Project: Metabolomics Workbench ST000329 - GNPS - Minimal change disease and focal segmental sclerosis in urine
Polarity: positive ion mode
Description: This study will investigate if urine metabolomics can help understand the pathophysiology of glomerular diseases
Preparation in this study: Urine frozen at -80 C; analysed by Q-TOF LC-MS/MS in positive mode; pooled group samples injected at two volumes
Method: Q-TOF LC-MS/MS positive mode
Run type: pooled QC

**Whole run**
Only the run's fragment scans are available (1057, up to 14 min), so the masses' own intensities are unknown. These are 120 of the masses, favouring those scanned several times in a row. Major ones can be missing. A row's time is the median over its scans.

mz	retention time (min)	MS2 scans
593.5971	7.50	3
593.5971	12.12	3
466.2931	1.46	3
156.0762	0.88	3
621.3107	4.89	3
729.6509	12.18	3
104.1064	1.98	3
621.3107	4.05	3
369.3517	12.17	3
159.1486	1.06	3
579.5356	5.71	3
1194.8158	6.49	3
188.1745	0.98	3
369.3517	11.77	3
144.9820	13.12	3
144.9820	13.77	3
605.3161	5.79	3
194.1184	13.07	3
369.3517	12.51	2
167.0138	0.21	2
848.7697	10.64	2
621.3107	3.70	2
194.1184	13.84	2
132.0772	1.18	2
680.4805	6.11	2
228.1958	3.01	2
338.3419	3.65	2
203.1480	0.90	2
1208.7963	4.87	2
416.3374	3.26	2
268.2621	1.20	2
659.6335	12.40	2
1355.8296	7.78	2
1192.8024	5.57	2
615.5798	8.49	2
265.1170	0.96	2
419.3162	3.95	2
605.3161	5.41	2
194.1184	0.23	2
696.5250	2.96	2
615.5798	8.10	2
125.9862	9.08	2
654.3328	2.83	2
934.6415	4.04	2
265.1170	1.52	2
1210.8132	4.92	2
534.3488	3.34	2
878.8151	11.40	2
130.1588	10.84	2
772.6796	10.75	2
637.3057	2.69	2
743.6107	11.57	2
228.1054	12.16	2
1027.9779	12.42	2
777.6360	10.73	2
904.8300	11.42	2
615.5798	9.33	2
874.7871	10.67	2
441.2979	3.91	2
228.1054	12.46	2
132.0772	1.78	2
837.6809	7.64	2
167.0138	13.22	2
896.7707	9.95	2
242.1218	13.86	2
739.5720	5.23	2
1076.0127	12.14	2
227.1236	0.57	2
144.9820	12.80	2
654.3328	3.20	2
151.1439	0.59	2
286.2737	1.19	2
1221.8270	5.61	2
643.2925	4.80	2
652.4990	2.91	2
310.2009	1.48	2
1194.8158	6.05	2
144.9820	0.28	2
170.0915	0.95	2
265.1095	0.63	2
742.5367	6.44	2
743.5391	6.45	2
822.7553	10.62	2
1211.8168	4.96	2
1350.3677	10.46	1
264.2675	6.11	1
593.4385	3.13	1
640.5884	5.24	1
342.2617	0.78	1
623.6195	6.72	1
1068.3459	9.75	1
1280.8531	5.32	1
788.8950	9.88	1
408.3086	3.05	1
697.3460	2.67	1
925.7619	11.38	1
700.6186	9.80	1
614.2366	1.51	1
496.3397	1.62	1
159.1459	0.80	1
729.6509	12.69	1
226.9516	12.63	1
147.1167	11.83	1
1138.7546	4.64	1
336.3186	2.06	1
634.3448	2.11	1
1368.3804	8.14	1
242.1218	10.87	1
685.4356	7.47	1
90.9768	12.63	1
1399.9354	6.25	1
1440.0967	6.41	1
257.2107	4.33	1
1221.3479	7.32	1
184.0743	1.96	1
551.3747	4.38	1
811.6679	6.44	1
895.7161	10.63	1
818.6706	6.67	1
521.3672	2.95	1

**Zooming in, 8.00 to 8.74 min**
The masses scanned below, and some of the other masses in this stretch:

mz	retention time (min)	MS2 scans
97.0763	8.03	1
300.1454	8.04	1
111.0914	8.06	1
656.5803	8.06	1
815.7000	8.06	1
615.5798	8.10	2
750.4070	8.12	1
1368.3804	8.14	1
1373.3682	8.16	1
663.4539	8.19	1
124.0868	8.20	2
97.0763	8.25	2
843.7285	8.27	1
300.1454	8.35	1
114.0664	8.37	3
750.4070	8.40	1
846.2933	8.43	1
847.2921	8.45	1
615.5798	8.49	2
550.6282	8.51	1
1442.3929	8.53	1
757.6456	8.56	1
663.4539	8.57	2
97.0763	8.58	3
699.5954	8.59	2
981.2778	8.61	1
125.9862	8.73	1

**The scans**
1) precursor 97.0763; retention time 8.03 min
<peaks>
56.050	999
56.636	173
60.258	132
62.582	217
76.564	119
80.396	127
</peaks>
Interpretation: The ion is C5H9N2+. This scan alone may not settle the call. (p = 0.97).
Assigned peaks: 56.050 = C3H6N+ (C2H3N lost)

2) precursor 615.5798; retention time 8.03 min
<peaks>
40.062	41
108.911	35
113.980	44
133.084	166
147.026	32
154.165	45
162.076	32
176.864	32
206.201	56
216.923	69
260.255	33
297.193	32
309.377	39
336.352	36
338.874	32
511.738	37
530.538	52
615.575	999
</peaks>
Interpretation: Best ion formula, uncertain: C38H76N2NaO2+. This ion alone may not settle the call.

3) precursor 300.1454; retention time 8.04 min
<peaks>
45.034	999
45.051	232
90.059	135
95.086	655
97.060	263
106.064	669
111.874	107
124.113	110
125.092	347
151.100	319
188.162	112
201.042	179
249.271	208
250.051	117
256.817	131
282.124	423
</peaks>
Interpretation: Precursor loses C6H8O6 to 124.113. Low-mass fragments fit 124.113 C8H14N+, 95.086 C7H11+, 45.034 C2H5O+. Formula candidates: C14H23ClN3O2+ 0.20. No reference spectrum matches.

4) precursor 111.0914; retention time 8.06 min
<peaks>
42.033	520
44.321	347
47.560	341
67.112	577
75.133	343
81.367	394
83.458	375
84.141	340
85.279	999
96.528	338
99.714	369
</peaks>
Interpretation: Best ion formula, uncertain: C6H11N2+. This scan alone may not settle the call. Some main peaks are unassigned, so the spectrum may be mixed.

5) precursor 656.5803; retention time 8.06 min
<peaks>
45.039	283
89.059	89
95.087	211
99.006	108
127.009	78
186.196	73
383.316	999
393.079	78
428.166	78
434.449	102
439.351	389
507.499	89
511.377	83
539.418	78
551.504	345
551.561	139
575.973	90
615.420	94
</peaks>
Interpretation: The ion is C39H78NO6+. (p = 0.93).
Assigned peaks: 383.316 = C23H43O4+ | 99.006 = C4H3O3+

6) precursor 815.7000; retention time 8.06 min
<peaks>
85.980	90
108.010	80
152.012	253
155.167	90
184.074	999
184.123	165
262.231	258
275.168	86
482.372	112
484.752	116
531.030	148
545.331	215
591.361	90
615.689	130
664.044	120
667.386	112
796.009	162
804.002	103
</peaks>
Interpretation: [M+H]+ of SM 42:1;O2, C47H95N2O6P (rule-based lipid annotation). Sum composition; the individual chains are not resolved.

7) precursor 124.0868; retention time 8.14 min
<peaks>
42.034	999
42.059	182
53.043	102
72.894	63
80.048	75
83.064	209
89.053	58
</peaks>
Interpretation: Likely 3,3'-Iminobispropanenitrile, N#CCCNCCC#N (C6H9N3, [M+H]+). This scan alone may not settle the call. (p = 0.83).
Assigned peaks: 80.048 = C5H6N+ (CH4N2 lost) | 42.034 = C2H4N+ (C4H6N2 lost)
Ranked candidates for C6H9N3 [M+H]+: 3,3'-Iminobispropanenitrile, N#CCCNCCC#N 0.83 | 2,5-dimethylpyrimidin-4-amine, Cc1ncc(C)c(N)n1 0.04 | none of these 0.13

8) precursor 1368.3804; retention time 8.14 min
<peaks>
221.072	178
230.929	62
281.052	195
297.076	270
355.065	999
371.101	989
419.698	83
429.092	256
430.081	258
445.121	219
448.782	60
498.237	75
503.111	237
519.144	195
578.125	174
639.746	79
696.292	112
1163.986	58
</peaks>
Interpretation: Likely siloxane background ion. This scan alone may not settle the call. (p = 0.93)

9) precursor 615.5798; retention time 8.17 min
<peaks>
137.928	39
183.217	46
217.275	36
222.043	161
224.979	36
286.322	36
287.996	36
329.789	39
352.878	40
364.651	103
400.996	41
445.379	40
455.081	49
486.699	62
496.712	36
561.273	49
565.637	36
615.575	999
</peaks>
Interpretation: Best ion formula, uncertain: C38H76N2NaO2+. This ion alone may not settle the call.

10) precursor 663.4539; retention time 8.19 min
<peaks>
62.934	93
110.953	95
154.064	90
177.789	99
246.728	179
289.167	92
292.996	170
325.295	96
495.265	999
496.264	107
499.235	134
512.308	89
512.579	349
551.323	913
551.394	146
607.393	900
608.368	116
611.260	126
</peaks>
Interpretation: Tentatively Tris(2,4-di-tert-butylphenyl)phosphate, CC(C)(C)c1ccc(OP(=O)(Oc2ccc(C(C)(C)C)cc2C(C)(C)C)Oc2ccc(C(C)(C)C)cc2C(C)(C)C)c(C(C)(C)C)c1 or a related isomer (C42H63O4P, [M+H]+). (p = 0.63). Likely class: Organic phosphoric acids and derivatives.
Assigned peaks: 607.393 = C38H56O4P+ (C4H8 lost) | 551.323 = C34H48O4P+ | 495.265 = C30H40O4P+
Ranked candidates for C42H63O4P [M+H]+: Tris(2,4-di-tert-butylphenyl)phosphate, CC(C)(C)c1ccc(OP(=O)(Oc2ccc(C(C)(C)C)cc2C(C)(C)C)Oc2ccc(C(C)(C)C)cc2C(C)(C)C)c(C(C)(C)C)c1 0.43 | tris(2,5-ditert-butylphenyl) phosphate, CC(C)(C)c1ccc(C(C)(C)C)c(OP(=O)(Oc2cc(C(C)(C)C)ccc2C(C)(C)C)Oc2cc(C(C)(C)C)ccc2C(C)(C)C)c1 0.04 | none of these 0.53

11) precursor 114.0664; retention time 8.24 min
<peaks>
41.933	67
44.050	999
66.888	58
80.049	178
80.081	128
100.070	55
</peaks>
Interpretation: Tentatively Creatinine, CN1CC(=O)NC1=N (C4H7N3O, [M+H]+). (p = 0.53).
Assigned peaks: 44.050 = C2H6N+ (C2H2N2O lost)
Ranked candidates for C4H7N3O [M+H]+: Creatinine, CN1CC(=O)NC1=N 0.53 | none of these 0.47

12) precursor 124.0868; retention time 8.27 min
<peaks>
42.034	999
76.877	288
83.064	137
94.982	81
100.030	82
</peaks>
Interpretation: Likely 3,3'-Iminobispropanenitrile, N#CCCNCCC#N (C6H9N3, [M+H]+). (p = 0.90).
Assigned peaks: 42.034 = C2H4N+ (C4H6N2 lost)
Ranked candidates for C6H9N3 [M+H]+: 3,3'-Iminobispropanenitrile, N#CCCNCCC#N 0.90 | 2,5-dimethylpyrimidin-4-amine, Cc1ncc(C)c(N)n1 0.04 | none of these 0.06

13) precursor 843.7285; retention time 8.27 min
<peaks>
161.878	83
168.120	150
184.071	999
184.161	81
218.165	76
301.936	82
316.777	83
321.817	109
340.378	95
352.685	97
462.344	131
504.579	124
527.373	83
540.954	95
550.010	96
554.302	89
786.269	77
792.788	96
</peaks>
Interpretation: [M+H]+ of SM 44:1;O2, C49H99N2O6P (rule-based lipid annotation). Only the total of carbons and double bonds is known.
Assigned peaks: 184.071 = C5H15NO4P+

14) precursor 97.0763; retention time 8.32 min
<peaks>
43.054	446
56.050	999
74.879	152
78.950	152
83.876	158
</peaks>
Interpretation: The ion is C5H9N2+. (p = 0.96).
Assigned peaks: 56.050 = C3H6N+ (C2H3N lost) | 43.054 = C3H7+ (C2H2N2 lost)

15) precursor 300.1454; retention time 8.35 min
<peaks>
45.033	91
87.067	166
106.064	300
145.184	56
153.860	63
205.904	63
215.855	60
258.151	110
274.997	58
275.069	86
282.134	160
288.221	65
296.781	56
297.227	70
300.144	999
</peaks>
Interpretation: Precursor loses H2O to 282.134. Low-mass fragments fit 45.033 C2H5O+. Formula candidates: C14H23ClN3O2+ 0.38; C14H22NO6+ 0.32. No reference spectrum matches.

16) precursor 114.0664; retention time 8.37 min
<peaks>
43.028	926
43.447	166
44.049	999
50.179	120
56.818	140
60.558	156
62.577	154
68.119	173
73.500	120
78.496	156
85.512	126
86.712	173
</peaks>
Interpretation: C4H8N3O+; most likely C4H7N3O as [M+H]+. No structure assigned. This scan alone may not settle the call. (p = 0.81).
Assigned peaks: 44.049 = C2H6N+ (C2H2N2O lost)
Ranked candidates for C4H7N3O [M+H]+: Creatinine, CN1CC(=O)NC1=N 0.43 | none of these 0.57

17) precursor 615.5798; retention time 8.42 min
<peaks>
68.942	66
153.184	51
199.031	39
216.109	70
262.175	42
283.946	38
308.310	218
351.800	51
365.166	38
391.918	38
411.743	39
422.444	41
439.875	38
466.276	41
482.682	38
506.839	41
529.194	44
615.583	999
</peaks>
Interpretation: Best ion formula, uncertain: C38H76N2NaO2+. This ion alone may not settle the call.

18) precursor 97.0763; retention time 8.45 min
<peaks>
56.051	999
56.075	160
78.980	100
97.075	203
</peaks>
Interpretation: The ion is C5H9N2+. This scan alone may not settle the call.

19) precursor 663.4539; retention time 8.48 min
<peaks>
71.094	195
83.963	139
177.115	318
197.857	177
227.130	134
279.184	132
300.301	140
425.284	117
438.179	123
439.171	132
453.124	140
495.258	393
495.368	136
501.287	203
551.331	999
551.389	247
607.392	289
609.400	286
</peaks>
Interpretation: C42H64O4P+; most likely C42H63O4P as [M+H]+. No structure assigned.

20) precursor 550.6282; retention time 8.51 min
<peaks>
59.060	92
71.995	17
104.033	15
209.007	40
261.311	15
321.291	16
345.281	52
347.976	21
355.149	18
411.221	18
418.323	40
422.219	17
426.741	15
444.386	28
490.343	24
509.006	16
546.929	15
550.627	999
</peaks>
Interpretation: Low-mass fragments fit 104.033 C3H6NO3+, 59.060 C2H7N2+. No confident formula. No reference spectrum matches.

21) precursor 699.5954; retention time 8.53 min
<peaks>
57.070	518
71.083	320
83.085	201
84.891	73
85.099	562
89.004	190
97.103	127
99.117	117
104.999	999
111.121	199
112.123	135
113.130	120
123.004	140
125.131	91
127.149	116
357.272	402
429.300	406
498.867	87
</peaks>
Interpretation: Low-mass fragments fit 127.149 C9H19+, 125.131 C9H17+, 99.117 C7H15+, 83.085 C6H11+, 57.070 C4H9+. No confident formula. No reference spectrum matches.

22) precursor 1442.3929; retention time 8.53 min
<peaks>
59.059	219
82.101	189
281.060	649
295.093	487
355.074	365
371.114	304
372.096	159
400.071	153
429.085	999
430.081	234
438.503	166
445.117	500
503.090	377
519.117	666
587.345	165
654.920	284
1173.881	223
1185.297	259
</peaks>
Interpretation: Likely siloxane background ion. This scan alone may not settle the call. (p = 0.93)

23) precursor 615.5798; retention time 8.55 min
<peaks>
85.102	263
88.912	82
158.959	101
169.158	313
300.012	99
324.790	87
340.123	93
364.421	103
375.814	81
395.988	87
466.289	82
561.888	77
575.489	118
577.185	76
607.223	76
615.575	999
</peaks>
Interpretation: Best ion formula, uncertain: C38H76N2NaO2+. This ion alone may not settle the call.

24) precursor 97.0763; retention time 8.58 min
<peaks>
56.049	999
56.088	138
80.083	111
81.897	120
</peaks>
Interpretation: The ion is C5H9N2+. (p = 0.93).
Assigned peaks: 56.049 = C3H6N+ (C2H3N lost)

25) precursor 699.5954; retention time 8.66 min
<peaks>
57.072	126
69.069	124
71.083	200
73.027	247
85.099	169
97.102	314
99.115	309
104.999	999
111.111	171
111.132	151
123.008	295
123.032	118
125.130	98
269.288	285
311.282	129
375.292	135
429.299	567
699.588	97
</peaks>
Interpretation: Best ion formula, uncertain: C42H83O5S+. This scan alone may not settle the call. (p = 0.67).
Assigned peaks: 699.588 = C42H83O5S+ (precursor) | 429.299 = C24H45O4S+ | 375.292 = C21H43O3S+ | 104.999 = C3H5O2S+ | 97.102 = C7H13+ | 73.027 = C3H5O2+ | 69.069 = C5H9+
Ranked candidates for C42H82O5S [M+H]+: octadecyl 3-(3-octadecoxy-3-oxopropyl)sulfinylpropanoate, CCCCCCCCCCCCCCCCCCOC(=O)CCS(=O)CCC(=O)OCCCCCCCCCCCCCCCCCC 0.17 | none of these 0.83

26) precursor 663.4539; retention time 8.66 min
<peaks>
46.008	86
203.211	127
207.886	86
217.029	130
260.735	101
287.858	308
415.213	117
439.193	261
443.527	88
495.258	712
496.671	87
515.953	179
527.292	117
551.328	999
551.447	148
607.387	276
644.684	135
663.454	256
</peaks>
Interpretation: C42H64O4P+; most likely C42H63O4P as [M+H]+. No structure assigned.

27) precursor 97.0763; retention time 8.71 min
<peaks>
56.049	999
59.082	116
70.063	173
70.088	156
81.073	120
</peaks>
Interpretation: The ion is C5H9N2+. (p = 0.96).
Assigned peaks: 56.049 = C3H6N+ (C2H3N lost)

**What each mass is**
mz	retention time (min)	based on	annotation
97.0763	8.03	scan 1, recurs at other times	probably C5H9N2+ (perhaps background, or a peak's tail)
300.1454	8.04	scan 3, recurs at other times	unlabelled (perhaps background, or a peak's tail)
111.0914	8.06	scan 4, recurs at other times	tentatively C6H11N2+ (the spectrum may be mixed) (perhaps background, or a peak's tail)
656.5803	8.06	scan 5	C39H78NO6+
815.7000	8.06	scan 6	SM 42:1;O2, C47H95N2O6P [M+H]+
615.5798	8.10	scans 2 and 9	tentatively C38H76N2NaO2+
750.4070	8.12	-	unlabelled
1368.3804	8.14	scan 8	probably a siloxane background ion
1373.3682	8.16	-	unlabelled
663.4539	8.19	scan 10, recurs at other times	tentatively Tris(2,4-di-tert-butylphenyl)phosphate or an isomer, C42H63O4P [M+H]+, usually a lab contaminant (perhaps background, or a peak's tail)
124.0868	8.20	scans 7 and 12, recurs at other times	likely 3,3'-Iminobispropanenitrile, C6H9N3 [M+H]+ (perhaps background, or a peak's tail)
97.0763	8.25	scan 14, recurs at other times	C5H9N2+ (perhaps background, or a peak's tail)
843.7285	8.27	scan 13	SM 44:1;O2, C49H99N2O6P [M+H]+
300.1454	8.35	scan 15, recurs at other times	unlabelled (perhaps background, or a peak's tail)
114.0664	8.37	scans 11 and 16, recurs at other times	tentatively Creatinine, C4H7N3O [M+H]+ (perhaps background, or a peak's tail)
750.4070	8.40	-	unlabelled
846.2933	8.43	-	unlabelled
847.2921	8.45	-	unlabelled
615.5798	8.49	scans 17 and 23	tentatively C38H76N2NaO2+
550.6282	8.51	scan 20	unlabelled
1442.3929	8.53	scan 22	probably a siloxane background ion
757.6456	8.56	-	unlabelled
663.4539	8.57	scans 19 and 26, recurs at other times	probably C42H63O4P [M+H]+ (perhaps background, or a peak's tail)
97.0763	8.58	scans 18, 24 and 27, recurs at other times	probably C5H9N2+ (perhaps background, or a peak's tail)
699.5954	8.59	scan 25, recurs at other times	tentatively C42H83O5S+ (perhaps background, or a peak's tail)
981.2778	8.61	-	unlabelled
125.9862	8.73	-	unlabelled